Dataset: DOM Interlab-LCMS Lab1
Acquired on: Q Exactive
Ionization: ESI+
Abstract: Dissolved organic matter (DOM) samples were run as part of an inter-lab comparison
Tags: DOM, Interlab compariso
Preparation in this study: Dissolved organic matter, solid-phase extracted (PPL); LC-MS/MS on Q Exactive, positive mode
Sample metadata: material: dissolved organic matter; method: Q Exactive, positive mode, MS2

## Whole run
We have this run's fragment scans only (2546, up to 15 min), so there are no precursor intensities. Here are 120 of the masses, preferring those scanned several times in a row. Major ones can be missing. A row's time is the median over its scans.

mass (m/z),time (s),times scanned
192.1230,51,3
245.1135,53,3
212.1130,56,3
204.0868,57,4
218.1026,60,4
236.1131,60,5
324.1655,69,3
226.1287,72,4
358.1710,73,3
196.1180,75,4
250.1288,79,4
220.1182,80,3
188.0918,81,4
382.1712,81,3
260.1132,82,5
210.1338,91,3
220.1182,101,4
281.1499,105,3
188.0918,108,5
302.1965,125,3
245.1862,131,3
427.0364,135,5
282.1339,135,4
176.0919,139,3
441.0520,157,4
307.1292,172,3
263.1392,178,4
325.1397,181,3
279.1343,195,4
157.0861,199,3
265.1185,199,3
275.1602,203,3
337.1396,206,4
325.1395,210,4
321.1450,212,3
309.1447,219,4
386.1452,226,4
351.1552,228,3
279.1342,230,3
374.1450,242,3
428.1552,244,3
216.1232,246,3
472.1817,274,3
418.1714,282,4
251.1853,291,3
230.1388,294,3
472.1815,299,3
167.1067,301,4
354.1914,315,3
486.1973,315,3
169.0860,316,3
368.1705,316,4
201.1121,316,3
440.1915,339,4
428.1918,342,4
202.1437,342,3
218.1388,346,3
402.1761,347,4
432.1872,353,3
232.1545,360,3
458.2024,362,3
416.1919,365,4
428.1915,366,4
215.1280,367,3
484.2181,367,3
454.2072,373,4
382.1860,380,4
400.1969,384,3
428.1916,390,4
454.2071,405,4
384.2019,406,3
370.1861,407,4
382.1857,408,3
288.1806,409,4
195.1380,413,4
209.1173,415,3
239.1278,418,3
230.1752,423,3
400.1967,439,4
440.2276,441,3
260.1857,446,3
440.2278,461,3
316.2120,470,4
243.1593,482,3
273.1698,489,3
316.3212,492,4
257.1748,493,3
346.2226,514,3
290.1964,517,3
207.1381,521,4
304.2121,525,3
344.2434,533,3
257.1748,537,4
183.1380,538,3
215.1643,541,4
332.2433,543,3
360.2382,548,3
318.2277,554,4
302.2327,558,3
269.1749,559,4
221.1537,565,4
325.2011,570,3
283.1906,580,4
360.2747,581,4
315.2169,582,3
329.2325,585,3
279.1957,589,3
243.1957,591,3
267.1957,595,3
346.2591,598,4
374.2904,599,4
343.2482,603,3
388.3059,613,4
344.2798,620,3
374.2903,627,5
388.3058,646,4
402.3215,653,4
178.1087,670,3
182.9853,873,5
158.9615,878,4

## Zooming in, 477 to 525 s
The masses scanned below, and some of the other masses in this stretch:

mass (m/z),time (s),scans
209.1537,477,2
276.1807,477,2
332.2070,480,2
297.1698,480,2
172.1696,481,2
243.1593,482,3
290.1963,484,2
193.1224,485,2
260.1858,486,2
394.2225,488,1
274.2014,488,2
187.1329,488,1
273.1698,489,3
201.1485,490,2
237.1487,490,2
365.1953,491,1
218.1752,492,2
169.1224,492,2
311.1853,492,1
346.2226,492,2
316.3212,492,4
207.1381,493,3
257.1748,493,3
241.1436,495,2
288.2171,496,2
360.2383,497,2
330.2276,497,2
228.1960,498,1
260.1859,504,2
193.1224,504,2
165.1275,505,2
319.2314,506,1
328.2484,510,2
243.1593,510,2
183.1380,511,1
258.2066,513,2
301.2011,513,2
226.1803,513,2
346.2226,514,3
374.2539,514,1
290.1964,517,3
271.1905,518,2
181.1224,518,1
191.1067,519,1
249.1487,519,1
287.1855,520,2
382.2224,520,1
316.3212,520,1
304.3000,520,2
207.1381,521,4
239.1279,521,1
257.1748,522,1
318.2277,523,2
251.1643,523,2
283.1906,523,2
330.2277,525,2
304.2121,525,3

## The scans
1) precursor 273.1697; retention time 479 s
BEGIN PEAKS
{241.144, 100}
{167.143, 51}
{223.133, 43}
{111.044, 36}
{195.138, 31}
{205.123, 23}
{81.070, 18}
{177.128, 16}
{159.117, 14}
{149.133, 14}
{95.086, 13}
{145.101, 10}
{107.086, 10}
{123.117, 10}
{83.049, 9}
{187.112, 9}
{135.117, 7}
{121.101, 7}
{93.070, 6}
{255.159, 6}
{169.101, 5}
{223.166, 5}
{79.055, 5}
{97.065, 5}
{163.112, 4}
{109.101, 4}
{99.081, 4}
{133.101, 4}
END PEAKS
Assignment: Ion C14H25O5+, likely [M+H]+ of C14H24O5; structure open. (p = 1.00).
Peak formulas, by exact mass:
255.159 = C14H23O4+
241.144 = C13H21O4+
223.133 = C13H19O3+
205.123 = C13H17O2+
195.138 = C12H19O2+
187.112 = C13H15O+
177.128 = C12H17O+
169.101 = C13H13+
167.143 = C11H19O+
163.112 = C11H15O+
159.117 = C12H15+
149.133 = C11H17+
145.101 = C11H13+
135.117 = C10H15+
123.117 = C9H15+
121.101 = C9H13+
111.044 = C6H7O2+
109.101 = C8H13+
107.086 = C8H11+
99.081 = C6H11O+
97.065 = C6H9O+
95.086 = C7H11+
93.070 = C7H9+
83.049 = C5H7O+
81.070 = C6H9+
79.055 = C6H7+

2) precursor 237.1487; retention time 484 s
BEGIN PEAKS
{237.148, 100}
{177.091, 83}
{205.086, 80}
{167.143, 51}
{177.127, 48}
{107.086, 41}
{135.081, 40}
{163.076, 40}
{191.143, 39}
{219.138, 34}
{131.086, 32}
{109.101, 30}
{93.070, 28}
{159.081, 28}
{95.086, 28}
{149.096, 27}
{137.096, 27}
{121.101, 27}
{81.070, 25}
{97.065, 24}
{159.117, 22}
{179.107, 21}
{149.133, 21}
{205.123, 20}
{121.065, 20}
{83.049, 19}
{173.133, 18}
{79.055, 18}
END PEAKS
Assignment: The ion is C14H21O3+. (p = 1.00).
Peak formulas, by exact mass:
237.148 = C14H21O3+ precursor
219.138 = C14H19O2+
205.123 = C13H17O2+
191.143 = C13H19O+
179.107 = C11H15O2+
177.127 = C12H17O+
177.091 = C11H13O2+
173.133 = C13H17+
167.143 = C11H19O+
163.076 = C10H11O2+
159.117 = C12H15+
159.081 = C11H11O+
149.133 = C11H17+
149.096 = C10H13O+
137.096 = C9H13O+
135.081 = C9H11O+
131.086 = C10H11+
121.101 = C9H13+
121.065 = C8H9O+
109.101 = C8H13+
107.086 = C8H11+
97.065 = C6H9O+
95.086 = C7H11+
93.070 = C7H9+
83.049 = C5H7O+
81.070 = C6H9+
79.055 = C6H7+

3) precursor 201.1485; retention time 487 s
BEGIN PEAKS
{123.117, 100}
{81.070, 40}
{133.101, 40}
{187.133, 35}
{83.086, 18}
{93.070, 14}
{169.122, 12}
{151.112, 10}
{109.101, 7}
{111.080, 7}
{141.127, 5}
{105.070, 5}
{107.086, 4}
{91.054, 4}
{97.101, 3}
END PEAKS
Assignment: The ion is C11H21O3+. (p = 1.00).
Peak formulas, by exact mass:
187.133 = C10H19O3+
169.122 = C10H17O2+
151.112 = C10H15O+
141.127 = C9H17O+
133.101 = C10H13+
123.117 = C9H15+
111.080 = C7H11O+
109.101 = C8H13+
107.086 = C8H11+
105.070 = C8H9+
93.070 = C7H9+
91.054 = C7H7+
83.086 = C6H11+
81.070 = C6H9+

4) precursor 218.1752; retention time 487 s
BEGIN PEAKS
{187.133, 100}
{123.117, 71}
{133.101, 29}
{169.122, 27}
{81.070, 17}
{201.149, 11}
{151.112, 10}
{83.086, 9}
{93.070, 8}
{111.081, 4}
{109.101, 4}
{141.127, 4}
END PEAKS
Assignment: The ion is C11H24NO3+. (p = 1.00). Class: Fatty Acyls.
Peak formulas, by exact mass:
201.149 = C11H21O3+
187.133 = C10H19O3+
169.122 = C10H17O2+
151.112 = C10H15O+
133.101 = C10H13+
123.117 = C9H15+
111.081 = C7H11O+
109.101 = C8H13+
93.070 = C7H9+
83.086 = C6H11+
81.070 = C6H9+

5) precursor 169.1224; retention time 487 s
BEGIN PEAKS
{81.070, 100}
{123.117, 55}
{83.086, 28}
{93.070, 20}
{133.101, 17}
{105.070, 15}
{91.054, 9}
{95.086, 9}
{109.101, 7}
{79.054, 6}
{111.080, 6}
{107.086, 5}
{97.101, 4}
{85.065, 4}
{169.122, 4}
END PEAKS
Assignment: The ion is C10H17O2+. May be an in-source fragment. (p = 1.00).
Peak formulas, by exact mass:
169.122 = C10H17O2+ precursor
133.101 = C10H13+
123.117 = C9H15+
111.080 = C7H11O+
109.101 = C8H13+
107.086 = C8H11+
105.070 = C8H9+
97.101 = C7H13+
95.086 = C7H11+
93.070 = C7H9+
91.054 = C7H7+
85.065 = C5H9O+
83.086 = C6H11+
81.070 = C6H9+
79.054 = C6H7+

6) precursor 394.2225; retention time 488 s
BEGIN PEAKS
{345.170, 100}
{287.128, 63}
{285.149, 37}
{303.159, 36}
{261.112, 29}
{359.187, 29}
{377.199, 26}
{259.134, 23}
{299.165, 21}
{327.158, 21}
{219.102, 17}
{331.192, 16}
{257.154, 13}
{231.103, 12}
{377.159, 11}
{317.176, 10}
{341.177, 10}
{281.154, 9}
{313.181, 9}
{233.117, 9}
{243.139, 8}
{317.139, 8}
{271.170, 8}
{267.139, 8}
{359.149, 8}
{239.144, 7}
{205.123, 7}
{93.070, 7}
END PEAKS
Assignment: Ion C21H32NO6+, likely [M+NH4]+ of C21H28O6; structure open. (p = 0.99).
Peak formulas, by exact mass:
359.187 = C21H27O5+
345.170 = C20H25O5+
317.176 = C19H25O4+
317.139 = C18H21O5+
313.181 = C20H25O3+
303.159 = C18H23O4+
299.165 = C19H23O3+
285.149 = C18H21O3+
281.154 = C19H21O2+
271.170 = C18H23O2+
261.112 = C15H17O4+
259.134 = C16H19O3+
257.154 = C17H21O2+
243.139 = C16H19O2+
233.117 = C14H17O3+
219.102 = C13H15O3+
205.123 = C13H17O2+
93.070 = C7H9+

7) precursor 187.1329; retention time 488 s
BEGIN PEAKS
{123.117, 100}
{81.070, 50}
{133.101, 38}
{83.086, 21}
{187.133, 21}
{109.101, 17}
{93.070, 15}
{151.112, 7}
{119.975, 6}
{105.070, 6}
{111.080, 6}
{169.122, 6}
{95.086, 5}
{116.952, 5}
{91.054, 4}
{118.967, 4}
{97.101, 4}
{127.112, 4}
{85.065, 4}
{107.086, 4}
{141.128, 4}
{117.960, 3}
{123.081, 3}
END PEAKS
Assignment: The ion is C10H19O3+. May be an in-source fragment. (p = 1.00).
Peak formulas, by exact mass:
187.133 = C10H19O3+ precursor
169.122 = C10H17O2+
151.112 = C10H15O+
133.101 = C10H13+
127.112 = C8H15O+
123.117 = C9H15+
111.080 = C7H11O+
109.101 = C8H13+
105.070 = C8H9+
97.101 = C7H13+
95.086 = C7H11+
93.070 = C7H9+
91.054 = C7H7+
83.086 = C6H11+
81.070 = C6H9+

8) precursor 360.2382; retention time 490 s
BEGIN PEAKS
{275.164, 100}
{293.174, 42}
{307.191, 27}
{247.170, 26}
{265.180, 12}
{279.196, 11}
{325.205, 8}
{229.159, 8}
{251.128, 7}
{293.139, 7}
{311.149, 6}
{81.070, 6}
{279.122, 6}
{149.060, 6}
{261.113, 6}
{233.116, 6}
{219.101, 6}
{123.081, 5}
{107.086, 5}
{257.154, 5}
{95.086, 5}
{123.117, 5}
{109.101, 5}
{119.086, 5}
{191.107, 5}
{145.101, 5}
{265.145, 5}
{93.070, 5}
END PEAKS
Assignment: Ion C18H34NO6+, likely [M+NH4]+ of C18H30O6; structure open. (p = 0.99).
Peak formulas, by exact mass:
307.191 = C18H27O4+
293.174 = C17H25O4+
279.196 = C17H27O3+
275.164 = C17H23O3+
265.180 = C16H25O3+
265.145 = C15H21O4+
257.154 = C17H21O2+
247.170 = C16H23O2+
229.159 = C16H21O+
191.107 = C12H15O2+
149.060 = C9H9O2+
145.101 = C11H13+
123.117 = C9H15+
123.081 = C8H11O+
119.086 = C9H11+
109.101 = C8H13+
107.086 = C8H11+
95.086 = C7H11+
93.070 = C7H9+
81.070 = C6H9+

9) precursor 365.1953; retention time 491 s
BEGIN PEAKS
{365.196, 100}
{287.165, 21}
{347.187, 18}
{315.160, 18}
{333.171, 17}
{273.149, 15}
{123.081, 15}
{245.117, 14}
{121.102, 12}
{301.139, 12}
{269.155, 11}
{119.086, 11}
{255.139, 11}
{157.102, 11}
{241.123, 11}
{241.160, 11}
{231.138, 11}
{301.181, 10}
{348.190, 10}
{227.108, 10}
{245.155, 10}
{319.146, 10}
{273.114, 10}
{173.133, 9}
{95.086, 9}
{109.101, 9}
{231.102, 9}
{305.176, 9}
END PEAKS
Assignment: Ion formula probably C20H29O6+. (p = 0.70).
Peak formulas, by exact mass:
365.196 = C20H29O6+ precursor
315.160 = C19H23O4+
287.165 = C18H23O3+
273.149 = C17H21O3+
255.139 = C17H19O2+
245.155 = C16H21O2+
245.117 = C15H17O3+
241.160 = C17H21O+
231.138 = C15H19O2+
231.102 = C14H15O3+
173.133 = C13H17+
157.102 = C12H13+
123.081 = C8H11O+
121.102 = C9H13+
119.086 = C9H11+
109.101 = C8H13+
95.086 = C7H11+

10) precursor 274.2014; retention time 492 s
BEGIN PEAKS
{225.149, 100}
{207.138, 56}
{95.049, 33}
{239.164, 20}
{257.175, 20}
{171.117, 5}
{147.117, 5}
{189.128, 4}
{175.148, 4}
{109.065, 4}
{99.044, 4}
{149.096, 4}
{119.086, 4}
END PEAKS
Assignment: The ion is C14H28NO4+. (p = 1.00).
Peak formulas, by exact mass:
257.175 = C14H25O4+
239.164 = C14H23O3+
225.149 = C13H21O3+
207.138 = C13H19O2+
189.128 = C13H17O+
175.148 = C13H19+
171.117 = C13H15+
147.117 = C11H15+
109.065 = C7H9O+
99.044 = C5H7O2+
95.049 = C6H7O+

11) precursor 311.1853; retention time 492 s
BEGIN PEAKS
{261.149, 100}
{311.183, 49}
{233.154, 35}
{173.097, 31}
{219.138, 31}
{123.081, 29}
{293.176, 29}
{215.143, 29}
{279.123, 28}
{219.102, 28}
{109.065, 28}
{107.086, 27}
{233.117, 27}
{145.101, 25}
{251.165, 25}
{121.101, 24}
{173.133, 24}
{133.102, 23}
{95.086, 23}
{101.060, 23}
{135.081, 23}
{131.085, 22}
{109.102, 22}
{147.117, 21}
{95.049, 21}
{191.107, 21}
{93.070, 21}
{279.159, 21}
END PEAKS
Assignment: The ion is C17H27O5+. (p = 1.00).
Peak formulas, by exact mass:
311.183 = C17H27O5+ precursor
279.159 = C16H23O4+
261.149 = C16H21O3+
251.165 = C15H23O3+
233.154 = C15H21O2+
233.117 = C14H17O3+
219.138 = C14H19O2+
215.143 = C15H19O+
191.107 = C12H15O2+
173.133 = C13H17+
147.117 = C11H15+
145.101 = C11H13+
135.081 = C9H11O+
133.102 = C10H13+
131.085 = C10H11+
123.081 = C8H11O+
121.101 = C9H13+
109.102 = C8H13+
109.065 = C7H9O+
107.086 = C8H11+
101.060 = C5H9O2+
95.086 = C7H11+
95.049 = C6H7O+
93.070 = C7H9+

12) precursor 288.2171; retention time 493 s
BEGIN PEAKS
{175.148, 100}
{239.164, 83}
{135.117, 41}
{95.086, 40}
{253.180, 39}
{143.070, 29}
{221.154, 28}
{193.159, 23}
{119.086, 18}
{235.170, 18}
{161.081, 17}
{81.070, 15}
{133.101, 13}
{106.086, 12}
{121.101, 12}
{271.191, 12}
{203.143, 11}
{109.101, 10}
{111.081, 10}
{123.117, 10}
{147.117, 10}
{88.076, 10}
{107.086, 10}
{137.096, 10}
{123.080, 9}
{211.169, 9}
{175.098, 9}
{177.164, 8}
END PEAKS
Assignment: The ion is C15H30NO4+. (p = 1.00).
Peak formulas, by exact mass:
271.191 = C15H27O4+
253.180 = C15H25O3+
239.164 = C14H23O3+
235.170 = C15H23O2+
221.154 = C14H21O2+
211.169 = C13H23O2+
203.143 = C14H19O+
193.159 = C13H21O+
177.164 = C13H21+
175.148 = C13H19+
161.081 = C7H13O4+
147.117 = C11H15+
143.070 = C7H11O3+
137.096 = C9H13O+
135.117 = C10H15+
133.101 = C10H13+
123.117 = C9H15+
123.080 = C8H11O+
121.101 = C9H13+
119.086 = C9H11+
111.081 = C7H11O+
109.101 = C8H13+
107.086 = C8H11+
95.086 = C7H11+
81.070 = C6H9+

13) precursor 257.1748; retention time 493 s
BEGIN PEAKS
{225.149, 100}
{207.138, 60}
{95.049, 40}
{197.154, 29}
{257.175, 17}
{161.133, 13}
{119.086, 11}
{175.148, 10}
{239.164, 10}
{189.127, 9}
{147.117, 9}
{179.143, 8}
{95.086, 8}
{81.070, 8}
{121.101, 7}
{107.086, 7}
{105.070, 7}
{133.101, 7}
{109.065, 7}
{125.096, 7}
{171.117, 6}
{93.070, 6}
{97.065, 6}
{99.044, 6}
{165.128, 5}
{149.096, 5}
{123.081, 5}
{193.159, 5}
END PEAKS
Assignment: The ion is C14H25O4+. (p = 1.00).
Peak formulas, by exact mass:
257.175 = C14H25O4+ precursor
239.164 = C14H23O3+
225.149 = C13H21O3+
207.138 = C13H19O2+
197.154 = C12H21O2+
193.159 = C13H21O+
189.127 = C13H17O+
179.143 = C12H19O+
175.148 = C13H19+
171.117 = C13H15+
165.128 = C11H17O+
161.133 = C12H17+
147.117 = C11H15+
133.101 = C10H13+
125.096 = C8H13O+
123.081 = C8H11O+
121.101 = C9H13+
119.086 = C9H11+
109.065 = C7H9O+
107.086 = C8H11+
105.070 = C8H9+
99.044 = C5H7O2+
97.065 = C6H9O+
95.086 = C7H11+
95.049 = C6H7O+
93.070 = C7H9+
81.070 = C6H9+

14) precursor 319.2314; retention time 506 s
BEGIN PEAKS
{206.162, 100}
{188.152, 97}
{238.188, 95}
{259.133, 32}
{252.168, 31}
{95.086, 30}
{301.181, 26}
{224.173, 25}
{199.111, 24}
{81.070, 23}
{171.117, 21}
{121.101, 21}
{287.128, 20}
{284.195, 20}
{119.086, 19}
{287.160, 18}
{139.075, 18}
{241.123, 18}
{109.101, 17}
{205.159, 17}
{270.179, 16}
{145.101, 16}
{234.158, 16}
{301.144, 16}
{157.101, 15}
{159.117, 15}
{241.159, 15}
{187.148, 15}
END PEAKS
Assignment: Ion formula probably C16H32NO5+. What was isolated is the M+1 isotope of that ion.

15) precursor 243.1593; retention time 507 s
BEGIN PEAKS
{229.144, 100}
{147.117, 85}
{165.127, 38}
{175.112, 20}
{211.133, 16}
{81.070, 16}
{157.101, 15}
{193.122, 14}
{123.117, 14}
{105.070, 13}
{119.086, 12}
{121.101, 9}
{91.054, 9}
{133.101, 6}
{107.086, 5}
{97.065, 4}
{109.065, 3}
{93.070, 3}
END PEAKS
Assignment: Tentatively the lipid FA 12:2;O2 methyl ester (C13H22O4, [M+H]+). (p = 0.55).
Peak formulas, by exact mass:
229.144 = C12H21O4+
211.133 = C12H19O3+
193.122 = C12H17O2+
175.112 = C12H15O+
165.127 = C11H17O+
157.101 = C12H13+
147.117 = C11H15+
133.101 = C10H13+
123.117 = C9H15+
121.101 = C9H13+
119.086 = C9H11+
107.086 = C8H11+
105.070 = C8H9+
97.065 = C6H9O+
91.054 = C7H7+
81.070 = C6H9+

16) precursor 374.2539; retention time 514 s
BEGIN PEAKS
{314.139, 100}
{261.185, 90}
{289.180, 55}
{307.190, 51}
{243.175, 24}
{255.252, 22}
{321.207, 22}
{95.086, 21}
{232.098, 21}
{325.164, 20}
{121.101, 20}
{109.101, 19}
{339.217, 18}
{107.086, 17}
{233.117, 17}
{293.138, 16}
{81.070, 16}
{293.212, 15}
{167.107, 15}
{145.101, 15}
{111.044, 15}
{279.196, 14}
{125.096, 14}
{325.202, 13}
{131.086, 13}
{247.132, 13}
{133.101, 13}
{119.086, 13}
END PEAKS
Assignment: Ion C19H36NO6+, likely [M+NH4]+ of C19H32O6; structure open. (p = 0.99).
Peak formulas, by exact mass:
339.217 = C19H31O5+
325.202 = C18H29O5+
321.207 = C19H29O4+
307.190 = C18H27O4+
293.212 = C18H29O3+
289.180 = C18H25O3+
279.196 = C17H27O3+
261.185 = C17H25O2+
243.175 = C17H23O+
167.107 = C10H15O2+
145.101 = C11H13+
133.101 = C10H13+
131.086 = C10H11+
125.096 = C8H13O+
121.101 = C9H13+
119.086 = C9H11+
111.044 = C6H7O2+
109.101 = C8H13+
107.086 = C8H11+
95.086 = C7H11+
81.070 = C6H9+

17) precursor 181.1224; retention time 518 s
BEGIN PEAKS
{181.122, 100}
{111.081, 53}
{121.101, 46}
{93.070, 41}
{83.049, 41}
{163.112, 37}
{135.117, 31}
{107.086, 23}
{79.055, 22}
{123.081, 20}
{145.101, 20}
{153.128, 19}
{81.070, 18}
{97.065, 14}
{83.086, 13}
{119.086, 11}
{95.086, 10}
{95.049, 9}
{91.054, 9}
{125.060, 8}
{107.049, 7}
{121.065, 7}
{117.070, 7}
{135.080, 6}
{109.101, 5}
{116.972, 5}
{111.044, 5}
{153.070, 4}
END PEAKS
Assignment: The ion is C11H17O2+. (p = 1.00).
Peak formulas, by exact mass:
181.122 = C11H17O2+ precursor
163.112 = C11H15O+
153.128 = C10H17O+
145.101 = C11H13+
135.117 = C10H15+
135.080 = C9H11O+
125.060 = C7H9O2+
123.081 = C8H11O+
121.101 = C9H13+
121.065 = C8H9O+
119.086 = C9H11+
117.070 = C9H9+
111.081 = C7H11O+
111.044 = C6H7O2+
109.101 = C8H13+
107.086 = C8H11+
107.049 = C7H7O+
97.065 = C6H9O+
95.086 = C7H11+
95.049 = C6H7O+
93.070 = C7H9+
91.054 = C7H7+
83.086 = C6H11+
83.049 = C5H7O+
81.070 = C6H9+
79.055 = C6H7+

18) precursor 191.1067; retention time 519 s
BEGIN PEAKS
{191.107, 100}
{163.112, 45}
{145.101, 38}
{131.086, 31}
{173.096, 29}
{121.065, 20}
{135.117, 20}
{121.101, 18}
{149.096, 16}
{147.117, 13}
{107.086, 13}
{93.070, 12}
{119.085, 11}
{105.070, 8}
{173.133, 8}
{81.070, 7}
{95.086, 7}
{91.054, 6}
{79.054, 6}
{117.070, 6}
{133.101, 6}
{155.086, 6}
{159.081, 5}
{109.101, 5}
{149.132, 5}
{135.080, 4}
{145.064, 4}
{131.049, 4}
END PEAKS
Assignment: The ion is C12H15O2+. (p = 1.00).
Peak formulas, by exact mass:
191.107 = C12H15O2+ precursor
173.096 = C12H13O+
163.112 = C11H15O+
159.081 = C11H11O+
155.086 = C12H11+
149.096 = C10H13O+
147.117 = C11H15+
145.101 = C11H13+
145.064 = C10H9O+
135.117 = C10H15+
135.080 = C9H11O+
133.101 = C10H13+
131.086 = C10H11+
131.049 = C9H7O+
121.101 = C9H13+
121.065 = C8H9O+
119.085 = C9H11+
117.070 = C9H9+
109.101 = C8H13+
107.086 = C8H11+
105.070 = C8H9+
95.086 = C7H11+
93.070 = C7H9+
91.054 = C7H7+
81.070 = C6H9+
79.054 = C6H7+

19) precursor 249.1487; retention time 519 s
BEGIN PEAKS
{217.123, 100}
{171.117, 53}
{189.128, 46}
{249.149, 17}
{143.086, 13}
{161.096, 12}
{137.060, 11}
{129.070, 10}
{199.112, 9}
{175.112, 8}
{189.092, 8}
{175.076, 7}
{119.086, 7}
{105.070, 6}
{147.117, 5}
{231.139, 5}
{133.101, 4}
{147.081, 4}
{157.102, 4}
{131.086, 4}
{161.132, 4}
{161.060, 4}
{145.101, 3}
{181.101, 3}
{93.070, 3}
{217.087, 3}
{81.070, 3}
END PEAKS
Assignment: The ion is C15H21O3+. (p = 1.00).
Peak formulas, by exact mass:
249.149 = C15H21O3+ precursor
231.139 = C15H19O2+
217.123 = C14H17O2+
199.112 = C14H15O+
189.128 = C13H17O+
189.092 = C12H13O2+
175.112 = C12H15O+
175.076 = C11H11O2+
171.117 = C13H15+
161.096 = C11H13O+
157.102 = C12H13+
147.117 = C11H15+
147.081 = C10H11O+
143.086 = C11H11+
137.060 = C8H9O2+
133.101 = C10H13+
129.070 = C10H9+
119.086 = C9H11+
105.070 = C8H9+

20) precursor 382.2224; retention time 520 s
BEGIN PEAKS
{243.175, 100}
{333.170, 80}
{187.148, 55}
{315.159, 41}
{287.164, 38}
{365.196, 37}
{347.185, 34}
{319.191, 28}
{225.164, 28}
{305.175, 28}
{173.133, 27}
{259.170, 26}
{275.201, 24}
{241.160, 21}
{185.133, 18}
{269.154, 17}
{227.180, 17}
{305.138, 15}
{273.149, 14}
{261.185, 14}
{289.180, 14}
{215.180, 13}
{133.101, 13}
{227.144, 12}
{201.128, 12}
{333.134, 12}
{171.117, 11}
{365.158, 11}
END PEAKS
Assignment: Ion C20H32NO6+, likely [M+NH4]+ of C20H28O6; structure open. (p = 0.99).
Peak formulas, by exact mass:
365.196 = C20H29O6+
347.185 = C20H27O5+
333.170 = C19H25O5+
319.191 = C19H27O4+
315.159 = C19H23O4+
305.175 = C18H25O4+
305.138 = C17H21O5+
289.180 = C18H25O3+
287.164 = C18H23O3+
275.201 = C18H27O2+
273.149 = C17H21O3+
269.154 = C18H21O2+
261.185 = C17H25O2+
259.170 = C17H23O2+
243.175 = C17H23O+
241.160 = C17H21O+
227.180 = C17H23+
225.164 = C17H21+
215.180 = C16H23+
201.128 = C14H17O+
187.148 = C14H19+
185.133 = C14H17+
173.133 = C13H17+
171.117 = C13H15+
133.101 = C10H13+

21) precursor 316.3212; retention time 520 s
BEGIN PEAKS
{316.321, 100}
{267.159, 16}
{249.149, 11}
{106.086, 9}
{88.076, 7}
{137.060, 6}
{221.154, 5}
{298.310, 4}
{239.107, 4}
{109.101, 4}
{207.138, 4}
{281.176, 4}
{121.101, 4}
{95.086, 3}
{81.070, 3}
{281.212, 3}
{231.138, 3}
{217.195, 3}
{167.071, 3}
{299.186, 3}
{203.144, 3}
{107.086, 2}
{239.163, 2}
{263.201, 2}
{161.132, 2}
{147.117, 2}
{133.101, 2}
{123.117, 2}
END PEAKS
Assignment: Ion formula probably C19H42NO2+. The call may need more than this one scan.

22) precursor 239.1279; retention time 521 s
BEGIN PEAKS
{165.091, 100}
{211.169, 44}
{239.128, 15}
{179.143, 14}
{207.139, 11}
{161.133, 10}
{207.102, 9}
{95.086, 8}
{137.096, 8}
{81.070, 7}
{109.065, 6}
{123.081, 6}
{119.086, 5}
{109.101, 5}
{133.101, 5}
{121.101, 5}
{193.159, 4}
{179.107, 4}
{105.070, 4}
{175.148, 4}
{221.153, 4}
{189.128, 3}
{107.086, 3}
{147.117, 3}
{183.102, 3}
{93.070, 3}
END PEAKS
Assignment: Ion C13H19O4+, likely [M+H]+ of C13H18O4; structure open. (p = 0.82).
Peak formulas, by exact mass:
239.128 = C13H19O4+ precursor
207.102 = C12H15O3+
179.107 = C11H15O2+
165.091 = C10H13O2+
161.133 = C12H17+
137.096 = C9H13O+
133.101 = C10H13+
123.081 = C8H11O+
121.101 = C9H13+
119.086 = C9H11+
109.101 = C8H13+
109.065 = C7H9O+
95.086 = C7H11+
81.070 = C6H9+

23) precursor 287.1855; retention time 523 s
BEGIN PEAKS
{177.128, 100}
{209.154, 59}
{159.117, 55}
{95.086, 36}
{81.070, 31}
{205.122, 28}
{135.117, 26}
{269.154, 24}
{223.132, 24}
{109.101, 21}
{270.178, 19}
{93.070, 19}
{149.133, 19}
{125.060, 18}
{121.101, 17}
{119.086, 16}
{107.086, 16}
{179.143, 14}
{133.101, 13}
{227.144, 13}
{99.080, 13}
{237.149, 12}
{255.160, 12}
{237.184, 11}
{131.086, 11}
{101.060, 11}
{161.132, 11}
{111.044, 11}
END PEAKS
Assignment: Ion C15H27O5+, likely [M+H]+ of C15H26O5; structure open. (p = 0.94).
Peak formulas, by exact mass:
255.160 = C14H23O4+
237.149 = C14H21O3+
209.154 = C13H21O2+
205.122 = C13H17O2+
179.143 = C12H19O+
177.128 = C12H17O+
161.132 = C12H17+
159.117 = C12H15+
149.133 = C11H17+
135.117 = C10H15+
133.101 = C10H13+
131.086 = C10H11+
125.060 = C7H9O2+
121.101 = C9H13+
119.086 = C9H11+
111.044 = C6H7O2+
109.101 = C8H13+
107.086 = C8H11+
101.060 = C5H9O2+
99.080 = C6H11O+
95.086 = C7H11+
93.070 = C7H9+
81.070 = C6H9+

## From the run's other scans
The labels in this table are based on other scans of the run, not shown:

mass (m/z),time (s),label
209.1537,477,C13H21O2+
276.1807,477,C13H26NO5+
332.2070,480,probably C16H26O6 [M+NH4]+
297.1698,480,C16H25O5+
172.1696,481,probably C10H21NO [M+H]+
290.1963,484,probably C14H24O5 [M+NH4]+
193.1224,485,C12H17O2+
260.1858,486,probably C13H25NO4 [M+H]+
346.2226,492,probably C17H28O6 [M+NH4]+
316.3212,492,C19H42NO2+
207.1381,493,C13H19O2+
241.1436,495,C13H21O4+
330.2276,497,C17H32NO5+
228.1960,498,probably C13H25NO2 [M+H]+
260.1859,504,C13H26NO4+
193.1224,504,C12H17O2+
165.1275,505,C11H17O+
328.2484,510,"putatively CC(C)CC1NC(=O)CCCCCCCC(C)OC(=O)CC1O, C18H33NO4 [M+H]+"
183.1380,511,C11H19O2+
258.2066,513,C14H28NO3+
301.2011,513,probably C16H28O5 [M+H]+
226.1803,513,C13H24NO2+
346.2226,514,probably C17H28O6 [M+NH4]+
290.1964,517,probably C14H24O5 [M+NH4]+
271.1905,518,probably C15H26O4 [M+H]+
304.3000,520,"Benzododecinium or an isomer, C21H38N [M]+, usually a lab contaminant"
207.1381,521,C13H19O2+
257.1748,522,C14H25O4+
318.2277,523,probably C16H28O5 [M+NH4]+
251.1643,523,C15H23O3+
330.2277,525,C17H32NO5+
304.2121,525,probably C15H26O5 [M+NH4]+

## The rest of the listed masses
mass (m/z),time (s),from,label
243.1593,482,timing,probably [M+H-NH3]+ of the molecule that gives 260.1858 (C13H25NO4)
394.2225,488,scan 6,probably C21H28O6 [M+NH4]+
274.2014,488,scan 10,C14H28NO4+
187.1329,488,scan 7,C10H19O3+
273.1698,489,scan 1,probably C14H24O5 [M+H]+
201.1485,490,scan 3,C11H21O3+
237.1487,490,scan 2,C14H21O3+
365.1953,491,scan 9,tentatively C20H29O6+
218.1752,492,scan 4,C11H24NO3+
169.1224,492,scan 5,C10H17O2+
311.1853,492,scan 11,C17H27O5+
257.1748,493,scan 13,C14H25O4+
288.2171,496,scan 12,C15H30NO4+
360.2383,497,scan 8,probably C18H30O6 [M+NH4]+
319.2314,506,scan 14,perhaps an isotope peak of C16H32NO5+
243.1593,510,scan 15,"tentatively FA 12:2;O2 methyl ester, C13H22O4 [M+H]+"
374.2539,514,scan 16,probably C19H32O6 [M+NH4]+
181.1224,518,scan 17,C11H17O2+
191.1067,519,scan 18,C12H15O2+
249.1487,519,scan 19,C15H21O3+
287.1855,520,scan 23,probably C15H26O5 [M+H]+
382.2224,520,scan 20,probably C20H28O6 [M+NH4]+
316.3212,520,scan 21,tentatively C19H42NO2+
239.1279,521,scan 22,probably C13H18O4 [M+H]+
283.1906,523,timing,probably [M+H-H2O]+ of the molecule that gives 318.2277 (C16H28O5)

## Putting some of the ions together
- At 486 s, 2 masses probably come from one molecule, C13H25NO4: 260.1858 [M+H]+ and 243.1593 [M+H-NH3]+.
- At 523 s, 2 masses probably come from one molecule, C16H28O5: 318.2277 [M+NH4]+ and 283.1906 [M+H-H2O]+.